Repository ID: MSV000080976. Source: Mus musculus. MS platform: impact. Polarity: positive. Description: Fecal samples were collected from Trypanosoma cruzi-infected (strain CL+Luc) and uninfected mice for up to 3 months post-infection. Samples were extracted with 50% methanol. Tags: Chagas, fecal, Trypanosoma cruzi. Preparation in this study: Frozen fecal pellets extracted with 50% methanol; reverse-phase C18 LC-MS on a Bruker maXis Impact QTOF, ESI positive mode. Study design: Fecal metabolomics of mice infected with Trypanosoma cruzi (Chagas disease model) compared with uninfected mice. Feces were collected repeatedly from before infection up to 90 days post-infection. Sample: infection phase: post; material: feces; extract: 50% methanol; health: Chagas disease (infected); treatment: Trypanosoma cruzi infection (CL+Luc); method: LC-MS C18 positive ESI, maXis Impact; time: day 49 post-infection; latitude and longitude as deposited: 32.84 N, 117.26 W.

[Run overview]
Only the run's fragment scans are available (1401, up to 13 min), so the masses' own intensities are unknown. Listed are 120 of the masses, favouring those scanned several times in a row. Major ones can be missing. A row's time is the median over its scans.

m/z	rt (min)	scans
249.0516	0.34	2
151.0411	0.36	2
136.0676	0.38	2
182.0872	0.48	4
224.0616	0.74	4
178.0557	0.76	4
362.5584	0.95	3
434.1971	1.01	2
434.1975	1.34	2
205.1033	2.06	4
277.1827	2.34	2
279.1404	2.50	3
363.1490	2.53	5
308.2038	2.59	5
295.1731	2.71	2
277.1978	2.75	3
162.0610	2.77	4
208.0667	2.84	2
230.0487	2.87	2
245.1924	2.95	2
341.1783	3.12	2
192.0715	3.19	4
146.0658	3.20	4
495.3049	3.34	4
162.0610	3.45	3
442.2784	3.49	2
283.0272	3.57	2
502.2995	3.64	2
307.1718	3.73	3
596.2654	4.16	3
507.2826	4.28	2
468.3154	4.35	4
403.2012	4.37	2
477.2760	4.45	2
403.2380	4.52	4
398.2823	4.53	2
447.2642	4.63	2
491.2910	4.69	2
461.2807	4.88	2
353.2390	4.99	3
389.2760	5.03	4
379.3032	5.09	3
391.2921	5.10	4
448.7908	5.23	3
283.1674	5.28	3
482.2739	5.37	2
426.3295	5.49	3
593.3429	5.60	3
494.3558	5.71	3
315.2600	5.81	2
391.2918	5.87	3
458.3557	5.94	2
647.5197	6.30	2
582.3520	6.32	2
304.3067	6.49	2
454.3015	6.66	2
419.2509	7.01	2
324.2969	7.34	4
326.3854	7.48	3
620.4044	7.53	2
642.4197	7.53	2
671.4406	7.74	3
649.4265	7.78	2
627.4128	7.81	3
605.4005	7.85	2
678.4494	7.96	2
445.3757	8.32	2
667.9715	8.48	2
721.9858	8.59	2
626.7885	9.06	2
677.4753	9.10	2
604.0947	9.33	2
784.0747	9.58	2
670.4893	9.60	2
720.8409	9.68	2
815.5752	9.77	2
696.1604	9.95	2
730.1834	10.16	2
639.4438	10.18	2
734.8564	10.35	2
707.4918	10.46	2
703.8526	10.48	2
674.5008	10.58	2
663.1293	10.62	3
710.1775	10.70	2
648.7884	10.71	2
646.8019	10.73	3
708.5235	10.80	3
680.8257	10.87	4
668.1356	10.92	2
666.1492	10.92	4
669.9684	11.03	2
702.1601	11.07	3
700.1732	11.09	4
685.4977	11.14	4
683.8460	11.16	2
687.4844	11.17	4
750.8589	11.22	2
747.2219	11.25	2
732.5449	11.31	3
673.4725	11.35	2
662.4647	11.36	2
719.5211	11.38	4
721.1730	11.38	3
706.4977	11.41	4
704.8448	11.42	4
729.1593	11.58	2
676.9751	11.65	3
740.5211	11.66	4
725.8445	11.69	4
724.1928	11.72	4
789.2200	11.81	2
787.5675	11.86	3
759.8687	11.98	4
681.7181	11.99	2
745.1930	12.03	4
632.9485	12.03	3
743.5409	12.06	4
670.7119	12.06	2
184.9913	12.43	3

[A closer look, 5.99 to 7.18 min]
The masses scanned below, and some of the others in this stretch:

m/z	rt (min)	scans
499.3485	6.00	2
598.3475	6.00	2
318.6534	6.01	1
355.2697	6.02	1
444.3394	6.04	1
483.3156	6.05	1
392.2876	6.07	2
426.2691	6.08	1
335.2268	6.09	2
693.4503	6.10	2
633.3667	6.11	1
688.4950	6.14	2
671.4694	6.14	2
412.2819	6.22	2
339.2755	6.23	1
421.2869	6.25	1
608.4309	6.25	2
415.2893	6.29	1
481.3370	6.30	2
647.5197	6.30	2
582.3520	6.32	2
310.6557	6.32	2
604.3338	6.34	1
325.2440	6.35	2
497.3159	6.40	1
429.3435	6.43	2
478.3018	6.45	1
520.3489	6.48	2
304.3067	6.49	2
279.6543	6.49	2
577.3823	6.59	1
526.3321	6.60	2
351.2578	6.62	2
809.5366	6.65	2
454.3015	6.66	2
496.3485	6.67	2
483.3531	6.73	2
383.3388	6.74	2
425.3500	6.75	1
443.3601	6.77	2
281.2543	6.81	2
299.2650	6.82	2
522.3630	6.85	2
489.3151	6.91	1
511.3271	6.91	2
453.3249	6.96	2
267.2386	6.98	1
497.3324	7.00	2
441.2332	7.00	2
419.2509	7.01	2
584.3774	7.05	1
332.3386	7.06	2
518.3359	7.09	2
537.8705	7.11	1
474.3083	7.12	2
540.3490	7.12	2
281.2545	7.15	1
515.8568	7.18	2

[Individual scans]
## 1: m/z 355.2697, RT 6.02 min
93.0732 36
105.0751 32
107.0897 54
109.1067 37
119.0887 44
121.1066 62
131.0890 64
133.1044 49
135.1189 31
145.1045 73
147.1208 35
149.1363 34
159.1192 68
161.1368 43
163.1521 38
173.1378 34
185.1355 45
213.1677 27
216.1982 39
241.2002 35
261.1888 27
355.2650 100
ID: Formula candidates: C21H39O2S+ 0.34. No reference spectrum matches.

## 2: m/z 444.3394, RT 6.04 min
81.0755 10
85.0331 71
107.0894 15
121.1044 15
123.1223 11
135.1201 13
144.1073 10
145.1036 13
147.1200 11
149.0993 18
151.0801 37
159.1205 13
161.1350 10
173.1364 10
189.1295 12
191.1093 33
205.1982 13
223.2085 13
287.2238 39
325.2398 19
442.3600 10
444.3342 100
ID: Best ion formula, uncertain: C24H46NO6+. Some main peaks are unassigned, so the spectrum may be mixed.

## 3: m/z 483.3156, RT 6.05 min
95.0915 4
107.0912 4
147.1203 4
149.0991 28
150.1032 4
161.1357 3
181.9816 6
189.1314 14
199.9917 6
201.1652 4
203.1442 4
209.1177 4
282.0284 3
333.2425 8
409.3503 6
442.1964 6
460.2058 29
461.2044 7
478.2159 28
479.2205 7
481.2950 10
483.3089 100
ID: No confident formula. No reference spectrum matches.

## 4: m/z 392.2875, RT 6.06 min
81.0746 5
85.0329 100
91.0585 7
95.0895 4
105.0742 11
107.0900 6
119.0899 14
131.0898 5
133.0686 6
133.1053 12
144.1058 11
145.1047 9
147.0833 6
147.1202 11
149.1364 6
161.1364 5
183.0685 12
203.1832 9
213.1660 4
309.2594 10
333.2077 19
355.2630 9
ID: Best ion formula, uncertain: C24H39O4+. The selected precursor is its M+1 isotope peak.

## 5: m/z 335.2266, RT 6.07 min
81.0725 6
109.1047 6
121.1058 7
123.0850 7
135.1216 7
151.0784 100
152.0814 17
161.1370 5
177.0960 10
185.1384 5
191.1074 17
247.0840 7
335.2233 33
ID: Formula candidates: C17H35O4S+ 0.15. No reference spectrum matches.

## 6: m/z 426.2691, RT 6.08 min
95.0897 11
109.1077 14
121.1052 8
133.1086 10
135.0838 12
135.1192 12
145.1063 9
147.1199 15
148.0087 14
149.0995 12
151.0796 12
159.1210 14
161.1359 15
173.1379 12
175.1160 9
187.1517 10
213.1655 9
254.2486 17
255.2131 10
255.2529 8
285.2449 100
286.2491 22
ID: Best ion formula, uncertain: C23H40NO4S+. Estimated probability 0.67.
Peak assignments:
  135.0838 = C6H15OS+
  145.1063 = C8H17S+
  147.1199 = C8H19S+
  148.0087 = C4H6NO3S+
  149.0995 = C7H17OS+
  151.0796 = C6H15O2S+
  159.1210 = C9H19S+
  161.1359 = C9H21S+
  173.1379 = C10H21S+
  175.1160 = C9H19OS+
  187.1517 = C11H23S+
  213.1655 = C16H21+
  254.2486 = C16H32NO+ loss of C7H8O3S
  255.2131 = C19H27+
  285.2449 = C17H33O3+ loss of C6H7NOS

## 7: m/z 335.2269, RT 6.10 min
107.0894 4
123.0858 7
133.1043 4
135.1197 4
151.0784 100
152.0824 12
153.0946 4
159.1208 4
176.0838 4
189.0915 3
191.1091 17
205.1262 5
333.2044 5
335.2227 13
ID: Formula candidates: C17H35O4S+ 0.11. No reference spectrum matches.

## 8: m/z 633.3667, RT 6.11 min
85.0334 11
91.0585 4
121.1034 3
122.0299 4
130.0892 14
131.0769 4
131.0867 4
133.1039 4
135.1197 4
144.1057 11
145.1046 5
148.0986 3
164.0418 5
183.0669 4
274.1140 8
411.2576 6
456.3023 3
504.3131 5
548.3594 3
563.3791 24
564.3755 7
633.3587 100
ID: No confident formula. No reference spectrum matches.

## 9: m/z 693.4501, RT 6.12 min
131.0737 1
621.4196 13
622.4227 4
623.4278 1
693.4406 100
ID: Best ion formula, uncertain: C33H66NaO13+. This ion alone may not settle the call. Estimated probability 0.68.

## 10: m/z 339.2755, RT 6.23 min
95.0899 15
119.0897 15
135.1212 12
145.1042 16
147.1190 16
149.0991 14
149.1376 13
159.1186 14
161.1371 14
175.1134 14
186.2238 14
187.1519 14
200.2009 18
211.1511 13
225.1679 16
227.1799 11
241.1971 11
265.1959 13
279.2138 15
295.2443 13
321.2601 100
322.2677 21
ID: Formula candidates: C21H39OS+ 0.26. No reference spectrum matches.

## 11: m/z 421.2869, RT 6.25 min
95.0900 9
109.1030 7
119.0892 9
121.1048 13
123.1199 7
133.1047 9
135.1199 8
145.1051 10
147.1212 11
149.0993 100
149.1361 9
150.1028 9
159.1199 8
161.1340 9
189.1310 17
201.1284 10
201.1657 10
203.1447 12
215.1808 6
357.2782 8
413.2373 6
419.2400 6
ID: No confident formula. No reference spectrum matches.

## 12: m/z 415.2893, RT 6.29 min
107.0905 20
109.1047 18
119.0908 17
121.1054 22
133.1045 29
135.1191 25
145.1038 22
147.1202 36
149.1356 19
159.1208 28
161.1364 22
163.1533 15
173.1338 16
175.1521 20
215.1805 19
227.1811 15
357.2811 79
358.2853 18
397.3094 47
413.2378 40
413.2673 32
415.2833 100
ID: No confident formula. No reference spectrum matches.

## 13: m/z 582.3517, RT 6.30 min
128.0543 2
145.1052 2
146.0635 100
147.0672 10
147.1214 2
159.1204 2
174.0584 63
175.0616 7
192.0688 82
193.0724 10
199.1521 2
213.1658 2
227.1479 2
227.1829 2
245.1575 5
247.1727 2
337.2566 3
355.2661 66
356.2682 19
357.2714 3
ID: Best ion formula, uncertain: C30H50N3O6S+. The selected precursor is its M+2 isotope peak. Estimated probability 0.55.

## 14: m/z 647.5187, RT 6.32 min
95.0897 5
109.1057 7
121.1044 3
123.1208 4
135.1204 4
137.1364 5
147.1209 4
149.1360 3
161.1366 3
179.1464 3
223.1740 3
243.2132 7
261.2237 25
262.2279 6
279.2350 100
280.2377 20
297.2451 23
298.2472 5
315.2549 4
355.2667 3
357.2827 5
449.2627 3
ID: Best ion formula, uncertain: C36H71O9+. Estimated probability 0.57.
Peak assignments:
  243.2132 = C18H27+
  261.2237 = C18H29O+
  279.2350 = C18H31O2+
  297.2451 = C18H33O3+
  315.2549 = C18H35O4+

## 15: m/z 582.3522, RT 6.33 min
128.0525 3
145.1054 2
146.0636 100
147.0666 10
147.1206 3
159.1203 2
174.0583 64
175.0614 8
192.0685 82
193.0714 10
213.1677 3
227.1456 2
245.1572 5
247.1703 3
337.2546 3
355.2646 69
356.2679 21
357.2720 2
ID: Best ion formula, uncertain: C30H50N3O6S+. The selected precursor is its M+2 isotope peak. Estimated probability 0.54.

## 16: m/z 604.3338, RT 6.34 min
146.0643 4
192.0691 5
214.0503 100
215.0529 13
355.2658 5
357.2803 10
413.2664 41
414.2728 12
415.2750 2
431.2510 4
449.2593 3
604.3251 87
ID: Best ion formula, uncertain: C34H47NNaO7+. Estimated probability 0.64.
Peak assignments:
  413.2664 = C24H38NaO4+ loss of C10H9NO3
  604.3251 = precursor
Ranked candidates for C34H47NO7 [M+Na]+:
  23% CC(CCC(=O)O)C1CCC2C3C(O)CC4CC(OC(=O)CC5C(=O)Nc6ccccc65)CCC4(C)C3CC(O)C12C (in silico)
  77% none of these

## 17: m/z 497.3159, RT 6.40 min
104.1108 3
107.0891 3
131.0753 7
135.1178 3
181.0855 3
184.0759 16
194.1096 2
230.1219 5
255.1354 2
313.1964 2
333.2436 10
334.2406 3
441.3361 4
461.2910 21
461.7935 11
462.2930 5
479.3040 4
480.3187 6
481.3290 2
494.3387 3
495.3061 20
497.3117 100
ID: Neutral losses: H2O to 479.3040. No confident formula. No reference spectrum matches.

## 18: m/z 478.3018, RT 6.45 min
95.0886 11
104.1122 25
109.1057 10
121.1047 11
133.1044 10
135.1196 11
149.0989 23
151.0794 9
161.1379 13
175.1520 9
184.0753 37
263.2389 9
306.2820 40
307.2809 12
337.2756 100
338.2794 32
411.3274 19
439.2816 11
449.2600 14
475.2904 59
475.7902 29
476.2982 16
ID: No confident formula. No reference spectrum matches.

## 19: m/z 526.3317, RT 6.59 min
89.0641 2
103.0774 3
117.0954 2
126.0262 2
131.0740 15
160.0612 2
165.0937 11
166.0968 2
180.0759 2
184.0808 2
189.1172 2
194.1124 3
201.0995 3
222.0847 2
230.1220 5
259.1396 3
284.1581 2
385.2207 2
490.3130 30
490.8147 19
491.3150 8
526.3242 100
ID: Neutral losses: 2 H2O to 490.3130. No confident formula. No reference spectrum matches.

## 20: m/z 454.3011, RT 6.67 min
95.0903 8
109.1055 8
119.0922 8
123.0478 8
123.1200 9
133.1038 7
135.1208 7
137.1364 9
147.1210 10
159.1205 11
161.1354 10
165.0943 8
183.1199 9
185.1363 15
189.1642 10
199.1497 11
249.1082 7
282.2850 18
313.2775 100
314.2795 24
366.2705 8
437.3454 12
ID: No confident formula. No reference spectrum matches.

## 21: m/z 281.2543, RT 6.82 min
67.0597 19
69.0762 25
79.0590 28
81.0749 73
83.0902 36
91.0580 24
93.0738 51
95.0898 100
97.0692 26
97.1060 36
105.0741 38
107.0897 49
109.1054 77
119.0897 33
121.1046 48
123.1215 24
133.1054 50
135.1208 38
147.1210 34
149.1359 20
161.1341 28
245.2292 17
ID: No confident formula. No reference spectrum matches.

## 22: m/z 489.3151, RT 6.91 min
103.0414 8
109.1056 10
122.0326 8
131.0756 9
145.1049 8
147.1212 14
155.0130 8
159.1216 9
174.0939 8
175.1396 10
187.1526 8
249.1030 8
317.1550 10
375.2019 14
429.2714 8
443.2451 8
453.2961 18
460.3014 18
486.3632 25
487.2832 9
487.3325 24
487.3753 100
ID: Neutral losses: 2 H2O to 453.2961. No confident formula. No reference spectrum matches.

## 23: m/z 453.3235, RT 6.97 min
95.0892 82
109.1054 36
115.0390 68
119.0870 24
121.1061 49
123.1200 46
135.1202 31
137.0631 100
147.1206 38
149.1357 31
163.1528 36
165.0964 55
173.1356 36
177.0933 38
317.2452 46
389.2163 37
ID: Best ion formula, uncertain: C24H46NaO6+. A better scan would help confirm this.

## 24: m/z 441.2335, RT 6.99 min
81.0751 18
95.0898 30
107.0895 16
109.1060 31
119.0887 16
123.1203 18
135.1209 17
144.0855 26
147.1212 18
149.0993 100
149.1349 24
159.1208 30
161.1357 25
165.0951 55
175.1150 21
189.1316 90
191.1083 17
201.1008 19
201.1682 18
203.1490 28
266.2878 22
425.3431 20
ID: No confident formula. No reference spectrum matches.

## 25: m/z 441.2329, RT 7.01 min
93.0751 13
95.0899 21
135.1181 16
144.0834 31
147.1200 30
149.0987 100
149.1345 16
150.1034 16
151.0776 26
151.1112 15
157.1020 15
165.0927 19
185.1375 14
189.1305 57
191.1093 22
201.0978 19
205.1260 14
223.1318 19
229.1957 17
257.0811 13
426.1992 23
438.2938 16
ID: No confident formula. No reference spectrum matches.

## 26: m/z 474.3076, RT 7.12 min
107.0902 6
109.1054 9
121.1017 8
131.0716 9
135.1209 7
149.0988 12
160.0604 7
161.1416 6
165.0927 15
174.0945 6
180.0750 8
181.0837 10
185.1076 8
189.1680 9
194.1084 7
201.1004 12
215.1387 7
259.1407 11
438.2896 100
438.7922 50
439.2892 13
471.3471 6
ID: Neutral losses: 2 H2O to 438.2896. No confident formula. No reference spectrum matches.

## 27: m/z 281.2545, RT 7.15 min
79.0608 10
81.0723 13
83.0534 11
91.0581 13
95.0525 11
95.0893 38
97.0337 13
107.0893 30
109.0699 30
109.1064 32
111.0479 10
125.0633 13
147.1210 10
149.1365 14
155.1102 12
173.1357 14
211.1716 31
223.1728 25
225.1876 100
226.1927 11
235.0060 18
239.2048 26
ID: No confident formula. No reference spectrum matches.

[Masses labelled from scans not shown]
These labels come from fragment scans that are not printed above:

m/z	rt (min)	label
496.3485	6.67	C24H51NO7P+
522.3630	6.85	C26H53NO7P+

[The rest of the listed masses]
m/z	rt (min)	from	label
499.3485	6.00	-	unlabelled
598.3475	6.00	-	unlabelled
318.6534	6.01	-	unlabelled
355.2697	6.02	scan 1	unlabelled
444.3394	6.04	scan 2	tentatively C24H46NO6+ (the spectrum may be mixed)
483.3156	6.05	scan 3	unlabelled
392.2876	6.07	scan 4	perhaps an isotope peak of C24H39O4+
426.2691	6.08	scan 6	tentatively C23H40NO4S+
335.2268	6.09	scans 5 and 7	unlabelled
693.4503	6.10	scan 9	tentatively C33H66NaO13+
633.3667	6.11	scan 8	unlabelled
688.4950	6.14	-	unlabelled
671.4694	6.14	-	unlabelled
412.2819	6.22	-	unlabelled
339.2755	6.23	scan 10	unlabelled
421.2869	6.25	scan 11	unlabelled
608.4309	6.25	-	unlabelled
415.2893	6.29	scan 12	unlabelled
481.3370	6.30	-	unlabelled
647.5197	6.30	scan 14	tentatively C36H71O9+
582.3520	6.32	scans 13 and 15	perhaps an isotope peak of C30H50N3O6S+
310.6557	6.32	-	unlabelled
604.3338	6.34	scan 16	tentatively C34H47NNaO7+
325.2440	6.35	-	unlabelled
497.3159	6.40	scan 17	unlabelled
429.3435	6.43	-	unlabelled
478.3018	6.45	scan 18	unlabelled
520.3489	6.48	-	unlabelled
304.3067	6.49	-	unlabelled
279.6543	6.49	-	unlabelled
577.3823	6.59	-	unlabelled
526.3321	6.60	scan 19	unlabelled
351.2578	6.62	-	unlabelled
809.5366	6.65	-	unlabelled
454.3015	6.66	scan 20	unlabelled
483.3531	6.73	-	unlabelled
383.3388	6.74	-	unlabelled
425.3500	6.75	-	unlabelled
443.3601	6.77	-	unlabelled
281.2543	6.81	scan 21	unlabelled
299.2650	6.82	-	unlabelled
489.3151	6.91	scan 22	unlabelled
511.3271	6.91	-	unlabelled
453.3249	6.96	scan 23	tentatively C24H46NaO6+
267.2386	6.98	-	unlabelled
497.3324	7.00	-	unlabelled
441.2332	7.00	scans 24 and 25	unlabelled
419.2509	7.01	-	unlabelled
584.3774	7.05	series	likely an ethoxylated polymer, in a series with steps of C2H4O
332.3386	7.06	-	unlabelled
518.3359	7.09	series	likely an ethoxylated polymer, in a series with steps of C2H4O
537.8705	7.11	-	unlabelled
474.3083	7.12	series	likely an ethoxylated polymer, in a series with steps of C2H4O
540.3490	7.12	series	likely an ethoxylated polymer, in a series with steps of C2H4O
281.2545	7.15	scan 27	unlabelled
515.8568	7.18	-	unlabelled